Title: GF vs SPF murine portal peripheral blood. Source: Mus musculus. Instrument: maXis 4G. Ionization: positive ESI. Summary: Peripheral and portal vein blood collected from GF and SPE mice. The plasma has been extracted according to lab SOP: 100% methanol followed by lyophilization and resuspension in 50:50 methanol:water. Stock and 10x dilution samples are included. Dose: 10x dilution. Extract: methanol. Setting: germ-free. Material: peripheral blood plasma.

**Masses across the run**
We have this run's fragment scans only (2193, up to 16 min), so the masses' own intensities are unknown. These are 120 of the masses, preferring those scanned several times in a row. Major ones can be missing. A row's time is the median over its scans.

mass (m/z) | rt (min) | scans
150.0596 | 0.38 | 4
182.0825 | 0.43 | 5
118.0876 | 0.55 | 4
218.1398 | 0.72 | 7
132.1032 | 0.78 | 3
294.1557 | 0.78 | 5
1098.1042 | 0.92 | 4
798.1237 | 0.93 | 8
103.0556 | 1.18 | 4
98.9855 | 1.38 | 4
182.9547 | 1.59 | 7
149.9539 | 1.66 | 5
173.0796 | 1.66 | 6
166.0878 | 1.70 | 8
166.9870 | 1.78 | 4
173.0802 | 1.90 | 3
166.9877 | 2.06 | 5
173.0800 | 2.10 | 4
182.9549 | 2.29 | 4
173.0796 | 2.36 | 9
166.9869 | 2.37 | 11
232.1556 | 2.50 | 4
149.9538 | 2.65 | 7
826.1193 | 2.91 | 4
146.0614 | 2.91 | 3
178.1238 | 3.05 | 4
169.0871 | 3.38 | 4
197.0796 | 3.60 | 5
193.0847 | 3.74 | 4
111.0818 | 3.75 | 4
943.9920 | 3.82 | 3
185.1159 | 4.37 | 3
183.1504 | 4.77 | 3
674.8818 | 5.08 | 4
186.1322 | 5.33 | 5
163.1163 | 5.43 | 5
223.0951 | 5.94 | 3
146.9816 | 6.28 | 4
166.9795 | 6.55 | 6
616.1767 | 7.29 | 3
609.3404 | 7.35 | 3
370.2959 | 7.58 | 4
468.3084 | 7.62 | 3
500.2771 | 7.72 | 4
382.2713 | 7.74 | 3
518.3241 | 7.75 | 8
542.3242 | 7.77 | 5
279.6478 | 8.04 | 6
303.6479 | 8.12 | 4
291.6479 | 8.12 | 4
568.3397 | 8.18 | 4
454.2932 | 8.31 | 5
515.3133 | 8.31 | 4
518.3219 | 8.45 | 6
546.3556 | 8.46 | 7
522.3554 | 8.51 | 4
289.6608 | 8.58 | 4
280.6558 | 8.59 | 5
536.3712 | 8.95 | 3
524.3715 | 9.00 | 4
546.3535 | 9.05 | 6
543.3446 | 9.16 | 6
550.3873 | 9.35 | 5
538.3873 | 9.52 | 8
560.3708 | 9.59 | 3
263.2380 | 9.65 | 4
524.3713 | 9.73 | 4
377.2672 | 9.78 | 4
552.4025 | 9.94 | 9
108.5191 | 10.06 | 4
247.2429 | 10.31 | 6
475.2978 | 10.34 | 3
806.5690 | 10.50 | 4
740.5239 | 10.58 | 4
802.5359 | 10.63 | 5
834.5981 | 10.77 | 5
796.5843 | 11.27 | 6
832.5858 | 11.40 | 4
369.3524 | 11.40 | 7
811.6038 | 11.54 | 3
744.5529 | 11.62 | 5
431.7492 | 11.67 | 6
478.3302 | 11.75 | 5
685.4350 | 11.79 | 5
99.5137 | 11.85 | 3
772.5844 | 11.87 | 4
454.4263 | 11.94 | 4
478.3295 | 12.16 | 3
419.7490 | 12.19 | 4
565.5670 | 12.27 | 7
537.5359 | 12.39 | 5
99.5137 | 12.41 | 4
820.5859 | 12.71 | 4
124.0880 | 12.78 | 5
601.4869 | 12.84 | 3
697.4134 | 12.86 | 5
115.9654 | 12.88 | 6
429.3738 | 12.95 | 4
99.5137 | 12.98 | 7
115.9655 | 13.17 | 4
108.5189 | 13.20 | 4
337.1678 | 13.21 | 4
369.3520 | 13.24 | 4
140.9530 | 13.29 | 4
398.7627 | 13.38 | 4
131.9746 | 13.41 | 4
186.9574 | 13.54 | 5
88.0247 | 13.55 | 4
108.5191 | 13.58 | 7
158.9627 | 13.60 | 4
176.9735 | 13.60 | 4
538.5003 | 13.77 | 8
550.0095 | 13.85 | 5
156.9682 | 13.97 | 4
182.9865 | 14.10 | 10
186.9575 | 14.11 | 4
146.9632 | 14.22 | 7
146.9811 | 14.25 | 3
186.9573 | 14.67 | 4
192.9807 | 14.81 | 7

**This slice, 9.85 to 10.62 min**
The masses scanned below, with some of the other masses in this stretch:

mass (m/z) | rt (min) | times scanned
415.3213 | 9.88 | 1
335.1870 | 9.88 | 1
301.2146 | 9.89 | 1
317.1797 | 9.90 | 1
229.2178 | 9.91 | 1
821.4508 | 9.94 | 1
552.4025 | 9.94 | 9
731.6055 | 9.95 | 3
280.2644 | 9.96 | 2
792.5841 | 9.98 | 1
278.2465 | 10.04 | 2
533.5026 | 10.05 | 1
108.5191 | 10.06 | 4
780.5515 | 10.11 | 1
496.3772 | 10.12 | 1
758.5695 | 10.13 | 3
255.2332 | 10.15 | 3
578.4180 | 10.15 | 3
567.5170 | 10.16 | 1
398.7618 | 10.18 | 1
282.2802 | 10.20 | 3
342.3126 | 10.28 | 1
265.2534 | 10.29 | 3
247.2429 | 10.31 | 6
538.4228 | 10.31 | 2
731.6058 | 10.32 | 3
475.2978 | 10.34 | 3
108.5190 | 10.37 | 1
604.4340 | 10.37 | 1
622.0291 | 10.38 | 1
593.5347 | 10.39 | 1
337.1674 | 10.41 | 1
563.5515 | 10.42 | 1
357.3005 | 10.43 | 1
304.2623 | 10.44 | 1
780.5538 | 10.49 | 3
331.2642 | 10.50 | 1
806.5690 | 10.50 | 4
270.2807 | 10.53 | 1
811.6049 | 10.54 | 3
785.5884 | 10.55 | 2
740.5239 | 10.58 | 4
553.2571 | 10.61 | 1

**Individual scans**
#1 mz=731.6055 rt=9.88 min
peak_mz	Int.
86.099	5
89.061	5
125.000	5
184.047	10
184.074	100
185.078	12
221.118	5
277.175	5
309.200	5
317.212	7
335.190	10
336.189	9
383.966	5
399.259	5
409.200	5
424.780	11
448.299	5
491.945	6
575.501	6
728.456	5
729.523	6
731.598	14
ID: SM 36:1;O2, C41H83N2O6P, [M+H]+; sphingomyelin by its class-specific fragments. Sum composition; the individual chains are not resolved.
Fragment ions: 317.212: C20H29O3+; 221.118: C13H17O3+; 184.074: C5H15NO4P+

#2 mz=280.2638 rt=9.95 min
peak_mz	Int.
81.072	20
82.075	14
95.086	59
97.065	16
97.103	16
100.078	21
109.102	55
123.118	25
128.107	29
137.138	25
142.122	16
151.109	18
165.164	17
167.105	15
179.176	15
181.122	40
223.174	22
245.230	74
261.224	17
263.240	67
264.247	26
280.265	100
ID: Best ion formula, uncertain: C18H34NO+.

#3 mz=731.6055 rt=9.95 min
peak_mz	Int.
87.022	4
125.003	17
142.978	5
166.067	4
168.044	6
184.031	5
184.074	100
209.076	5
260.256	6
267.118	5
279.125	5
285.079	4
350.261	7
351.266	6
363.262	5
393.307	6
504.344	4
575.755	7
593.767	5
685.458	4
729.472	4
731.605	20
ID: Lipid: SM 36:1;O2 (C41H83N2O6P, [M+H]+).
Fragment ions: 731.605: C41H84N2O6P+ (precursor); 351.266: C20H35N2O3+; 184.074: C5H15NO4P+; 166.067: C12H8N+

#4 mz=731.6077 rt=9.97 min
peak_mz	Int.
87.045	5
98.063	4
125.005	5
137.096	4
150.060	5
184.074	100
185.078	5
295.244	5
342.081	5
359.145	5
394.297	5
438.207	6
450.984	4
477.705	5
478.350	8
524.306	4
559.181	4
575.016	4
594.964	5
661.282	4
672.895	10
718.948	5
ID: sphingomyelin; SM 36:1;O2; C41H83N2O6P; [M+H]+.
Fragment ions: 295.244: C22H31+; 184.074: C5H15NO4P+; 87.045: C4H7O2+

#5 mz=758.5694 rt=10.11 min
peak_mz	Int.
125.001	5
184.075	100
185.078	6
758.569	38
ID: Fragments are those of a phosphatidylcholine. Mass fits PC 34:2, C42H80NO8P, as [M+H]+.
Fragment ions: 758.569: C42H81NO8P+ (precursor); 184.075: C5H15NO4P+; 125.001: C2H6O4P+

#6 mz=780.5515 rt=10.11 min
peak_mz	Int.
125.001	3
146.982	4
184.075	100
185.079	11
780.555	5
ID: Composition C42H80NNaO8P+; not identified further. Confidence 0.98. Likely class: Glycerophospholipids. Another ion of the same compound would help confirm this.
Fragment ions: 780.555: C42H80NNaO8P+ (precursor); 146.982: C2H5NaO4P+

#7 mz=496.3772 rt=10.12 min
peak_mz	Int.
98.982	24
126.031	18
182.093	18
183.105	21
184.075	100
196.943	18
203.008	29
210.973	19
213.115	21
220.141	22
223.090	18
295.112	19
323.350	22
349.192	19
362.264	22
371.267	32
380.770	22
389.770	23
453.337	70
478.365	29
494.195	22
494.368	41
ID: Best ion formula, uncertain: C25H55NO6P+.

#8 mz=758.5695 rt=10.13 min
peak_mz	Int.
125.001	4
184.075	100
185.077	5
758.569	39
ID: Fragments are those of a phosphatidylcholine. Mass fits PC 34:2, C42H80NO8P, as [M+H]+.
Fragment ions: 758.569: C42H81NO8P+ (precursor); 184.075: C5H15NO4P+; 125.001: C2H6O4P+

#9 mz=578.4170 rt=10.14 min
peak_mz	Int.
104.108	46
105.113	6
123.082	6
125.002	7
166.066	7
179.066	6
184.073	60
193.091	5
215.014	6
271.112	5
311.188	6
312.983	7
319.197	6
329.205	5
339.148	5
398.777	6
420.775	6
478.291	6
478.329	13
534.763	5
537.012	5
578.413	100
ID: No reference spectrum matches. No formula scored well.

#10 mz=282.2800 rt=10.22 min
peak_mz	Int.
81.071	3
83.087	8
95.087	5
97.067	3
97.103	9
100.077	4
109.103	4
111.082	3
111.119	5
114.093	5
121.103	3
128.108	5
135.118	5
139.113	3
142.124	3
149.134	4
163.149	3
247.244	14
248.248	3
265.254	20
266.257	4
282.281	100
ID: Composition C18H36NO+; not identified further. Confidence 1.00.
Fragment ions: 282.281: C18H36NO+ (precursor); 265.254: C18H33O+ (loss of NH3); 247.244: C18H31+ (loss of H2O + NH3); 149.134: C11H17+; 142.124: C8H16NO+ (loss of C10H20); 139.113: C9H15O+ (loss of C9H21N); 135.118: C10H15+; 128.108: C7H14NO+ (loss of C11H22); 121.103: C9H13+; 114.093: C6H12NO+ (loss of C12H24); 111.119: C8H15+ (loss of C10H21NO); 111.082: C7H11O+ (loss of C11H25N); 109.103: C8H13+ (loss of C10H23NO); 100.077: C5H10NO+ (loss of C13H26); 97.103: C7H13+ (loss of C11H23NO); 95.087: C7H11+ (loss of C11H25NO); 83.087: C6H11+ (loss of C12H25NO); 81.071: C6H9+

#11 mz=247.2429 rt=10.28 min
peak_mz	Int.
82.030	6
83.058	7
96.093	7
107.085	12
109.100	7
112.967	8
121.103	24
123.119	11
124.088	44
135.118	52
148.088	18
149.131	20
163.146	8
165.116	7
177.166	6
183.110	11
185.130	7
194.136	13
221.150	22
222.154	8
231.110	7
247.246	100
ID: Best ion formula, uncertain: C18H31+. Possibly formed in the source.

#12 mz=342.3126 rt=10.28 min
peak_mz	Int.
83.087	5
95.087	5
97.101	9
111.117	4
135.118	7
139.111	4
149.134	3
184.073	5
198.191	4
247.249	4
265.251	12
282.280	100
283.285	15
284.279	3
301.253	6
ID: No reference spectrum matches. Candidate ion formulas, none certain: C19H40N3O2+ 0.10.

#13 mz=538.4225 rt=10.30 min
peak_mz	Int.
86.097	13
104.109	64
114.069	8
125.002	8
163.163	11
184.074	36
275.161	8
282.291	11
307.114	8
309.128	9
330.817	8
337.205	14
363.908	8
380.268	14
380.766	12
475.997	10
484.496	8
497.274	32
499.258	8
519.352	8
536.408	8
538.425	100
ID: Likely formula C28H60NO6P ([M+H]+, ion C28H61NO6P+).

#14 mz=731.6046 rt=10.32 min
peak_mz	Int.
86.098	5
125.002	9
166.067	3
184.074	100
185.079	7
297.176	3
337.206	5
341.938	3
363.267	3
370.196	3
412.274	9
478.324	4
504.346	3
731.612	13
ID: Lipid: SM 36:1;O2 (C41H83N2O6P, [M+H]+). Sum composition; the individual chains are not resolved.
Fragment ions: 731.612: C41H84N2O6P+ (precursor); 86.098: C5H12N+

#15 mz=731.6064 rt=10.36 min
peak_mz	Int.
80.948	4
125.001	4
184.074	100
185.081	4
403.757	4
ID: sphingomyelin; SM 36:1;O2; C41H83N2O6P; [M+H]+.
Fragment ions: 184.074: C5H15NO4P+; 125.001: C2H6O4P+

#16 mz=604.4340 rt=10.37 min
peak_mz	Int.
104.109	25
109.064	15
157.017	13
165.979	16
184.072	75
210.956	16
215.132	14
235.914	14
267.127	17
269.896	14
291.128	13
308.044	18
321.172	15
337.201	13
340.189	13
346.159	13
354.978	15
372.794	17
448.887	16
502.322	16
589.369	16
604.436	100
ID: Best ion formula, uncertain: C32H63NO7P+.

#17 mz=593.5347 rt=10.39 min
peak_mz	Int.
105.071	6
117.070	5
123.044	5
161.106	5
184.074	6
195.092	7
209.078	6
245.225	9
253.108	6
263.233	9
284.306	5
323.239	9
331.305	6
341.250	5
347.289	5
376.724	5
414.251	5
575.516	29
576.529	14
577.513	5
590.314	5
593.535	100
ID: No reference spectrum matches. No formula scored well.

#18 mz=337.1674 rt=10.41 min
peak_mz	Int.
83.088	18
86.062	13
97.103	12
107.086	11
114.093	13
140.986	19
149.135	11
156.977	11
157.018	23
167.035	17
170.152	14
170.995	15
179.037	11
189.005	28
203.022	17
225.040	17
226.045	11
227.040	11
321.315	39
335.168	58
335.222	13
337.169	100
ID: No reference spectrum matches. No formula scored well.

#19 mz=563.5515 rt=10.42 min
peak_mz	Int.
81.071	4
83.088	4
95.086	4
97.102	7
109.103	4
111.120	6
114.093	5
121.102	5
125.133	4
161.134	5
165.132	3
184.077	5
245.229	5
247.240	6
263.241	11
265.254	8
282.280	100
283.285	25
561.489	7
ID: Composition C36H71N2O2+; not identified further. Confidence 0.93.
Fragment ions: 282.280: C18H36NO+; 265.254: C18H33O+; 247.240: C13H31N2O2+; 245.229: C18H29+; 161.134: C12H17+; 125.133: C9H17+; 121.102: C9H13+; 97.102: C7H13+; 81.071: C6H9+

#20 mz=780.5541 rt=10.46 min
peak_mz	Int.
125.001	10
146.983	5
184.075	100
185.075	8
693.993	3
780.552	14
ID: Likely formula C44H78NO8P ([M+H]+, ion C44H79NO8P+). Confidence 0.98.
Fragment ions: 780.552: C44H79NO8P+ (precursor); 184.075: C5H15NO4P+; 125.001: C2H6O4P+

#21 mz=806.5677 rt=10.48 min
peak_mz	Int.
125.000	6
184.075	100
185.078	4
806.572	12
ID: Lipid PC 38:6 (C46H80NO8P, [M+H]+); chains and positions are not fixed. Confidence 0.96.
Fragment ions: 806.572: C46H81NO8P+ (precursor); 184.075: C5H15NO4P+; 125.000: C2H6O4P+

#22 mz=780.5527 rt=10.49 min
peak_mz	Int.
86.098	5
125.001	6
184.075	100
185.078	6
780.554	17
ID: Likely formula C44H78NO8P ([M+H]+, ion C44H79NO8P+). Confidence 1.00.
Fragment ions: 780.554: C44H79NO8P+ (precursor); 184.075: C5H15NO4P+; 125.001: C2H6O4P+; 86.098: C5H12N+

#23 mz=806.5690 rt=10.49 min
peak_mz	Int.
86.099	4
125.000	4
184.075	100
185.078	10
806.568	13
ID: phosphatidylcholine; PC 38:6; C46H80NO8P; [M+H]+.
Fragment ions: 806.568: C46H81NO8P+ (precursor); 184.075: C5H15NO4P+; 125.000: C2H6O4P+

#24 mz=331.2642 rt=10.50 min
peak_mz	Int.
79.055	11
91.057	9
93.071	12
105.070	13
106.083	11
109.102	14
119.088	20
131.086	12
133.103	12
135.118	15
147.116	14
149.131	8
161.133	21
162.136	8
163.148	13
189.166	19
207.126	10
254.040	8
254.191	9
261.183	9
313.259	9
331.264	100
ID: Composition C22H35O2+; not identified further.

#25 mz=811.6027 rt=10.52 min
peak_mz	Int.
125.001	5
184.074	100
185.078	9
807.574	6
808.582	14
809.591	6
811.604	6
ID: Probably PC 38:4, C46H84NO8P, as [M+H]+. The selected precursor is its M+1 isotope peak. Confidence 0.84.

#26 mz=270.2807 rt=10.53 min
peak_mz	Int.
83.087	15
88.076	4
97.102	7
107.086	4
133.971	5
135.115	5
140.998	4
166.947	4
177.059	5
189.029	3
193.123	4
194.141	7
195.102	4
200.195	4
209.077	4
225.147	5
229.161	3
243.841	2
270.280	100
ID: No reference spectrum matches. No formula scored well.

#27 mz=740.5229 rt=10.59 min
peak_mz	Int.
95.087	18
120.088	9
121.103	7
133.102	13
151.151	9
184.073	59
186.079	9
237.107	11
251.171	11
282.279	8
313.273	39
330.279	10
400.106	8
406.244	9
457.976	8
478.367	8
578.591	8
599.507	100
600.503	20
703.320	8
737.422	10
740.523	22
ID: Composition C41H75NO8P+; not identified further. Confidence 1.00.
Fragment ions: 740.523: C41H75NO8P+ (precursor); 600.503: C38H66NO4+ (loss of C3H9O4P); 599.507: C39H67O4+ (loss of C2H8NO4P); 478.367: C25H53NO5P+; 133.102: C10H13+; 121.103: C9H13+; 95.087: C7H11+

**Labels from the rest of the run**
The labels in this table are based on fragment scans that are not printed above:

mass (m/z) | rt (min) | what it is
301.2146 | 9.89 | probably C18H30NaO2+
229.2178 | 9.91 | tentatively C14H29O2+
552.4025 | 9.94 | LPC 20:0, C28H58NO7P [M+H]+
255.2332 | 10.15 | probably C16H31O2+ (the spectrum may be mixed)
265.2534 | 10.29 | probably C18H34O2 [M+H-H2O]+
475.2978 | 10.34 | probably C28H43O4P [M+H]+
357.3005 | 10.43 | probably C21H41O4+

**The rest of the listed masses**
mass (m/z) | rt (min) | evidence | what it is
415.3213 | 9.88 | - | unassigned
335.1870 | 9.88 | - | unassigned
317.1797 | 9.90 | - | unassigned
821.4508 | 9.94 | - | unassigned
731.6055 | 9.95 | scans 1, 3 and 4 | SM 36:1;O2, C41H83N2O6P [M+H]+
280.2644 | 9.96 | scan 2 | tentatively C18H34NO+
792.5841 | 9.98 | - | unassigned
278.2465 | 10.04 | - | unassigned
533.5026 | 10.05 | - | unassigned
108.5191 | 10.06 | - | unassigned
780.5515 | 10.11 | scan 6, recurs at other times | probably C42H80NNaO8P+ (perhaps background, or a peak's tail)
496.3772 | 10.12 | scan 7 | tentatively C25H55NO6P+
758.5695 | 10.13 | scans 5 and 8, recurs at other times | PC 34:2, C42H80NO8P [M+H]+ (perhaps background, or a peak's tail)
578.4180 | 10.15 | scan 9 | unassigned
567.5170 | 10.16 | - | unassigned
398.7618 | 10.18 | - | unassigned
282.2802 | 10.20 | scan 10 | C18H36NO+
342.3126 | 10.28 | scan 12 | unassigned
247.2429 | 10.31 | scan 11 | tentatively C18H31+
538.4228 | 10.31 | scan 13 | probably C28H60NO6P [M+H]+
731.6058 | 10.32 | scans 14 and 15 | SM 36:1;O2, C41H83N2O6P [M+H]+
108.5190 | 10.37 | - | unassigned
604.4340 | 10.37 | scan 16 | tentatively C32H63NO7P+
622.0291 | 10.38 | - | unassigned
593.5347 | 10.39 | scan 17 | unassigned
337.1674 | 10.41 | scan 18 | unassigned
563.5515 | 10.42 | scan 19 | C36H71N2O2+
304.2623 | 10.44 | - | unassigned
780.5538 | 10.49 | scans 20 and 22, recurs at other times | probably C44H78NO8P [M+H]+ (perhaps background, or a peak's tail)
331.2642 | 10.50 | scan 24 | probably C22H35O2+
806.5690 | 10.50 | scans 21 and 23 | PC 38:6, C46H80NO8P [M+H]+
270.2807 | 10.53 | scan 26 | unassigned
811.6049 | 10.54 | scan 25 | perhaps an isotope peak of C46H85NO8P+
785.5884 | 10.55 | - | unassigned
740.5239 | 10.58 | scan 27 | C41H75NO8P+
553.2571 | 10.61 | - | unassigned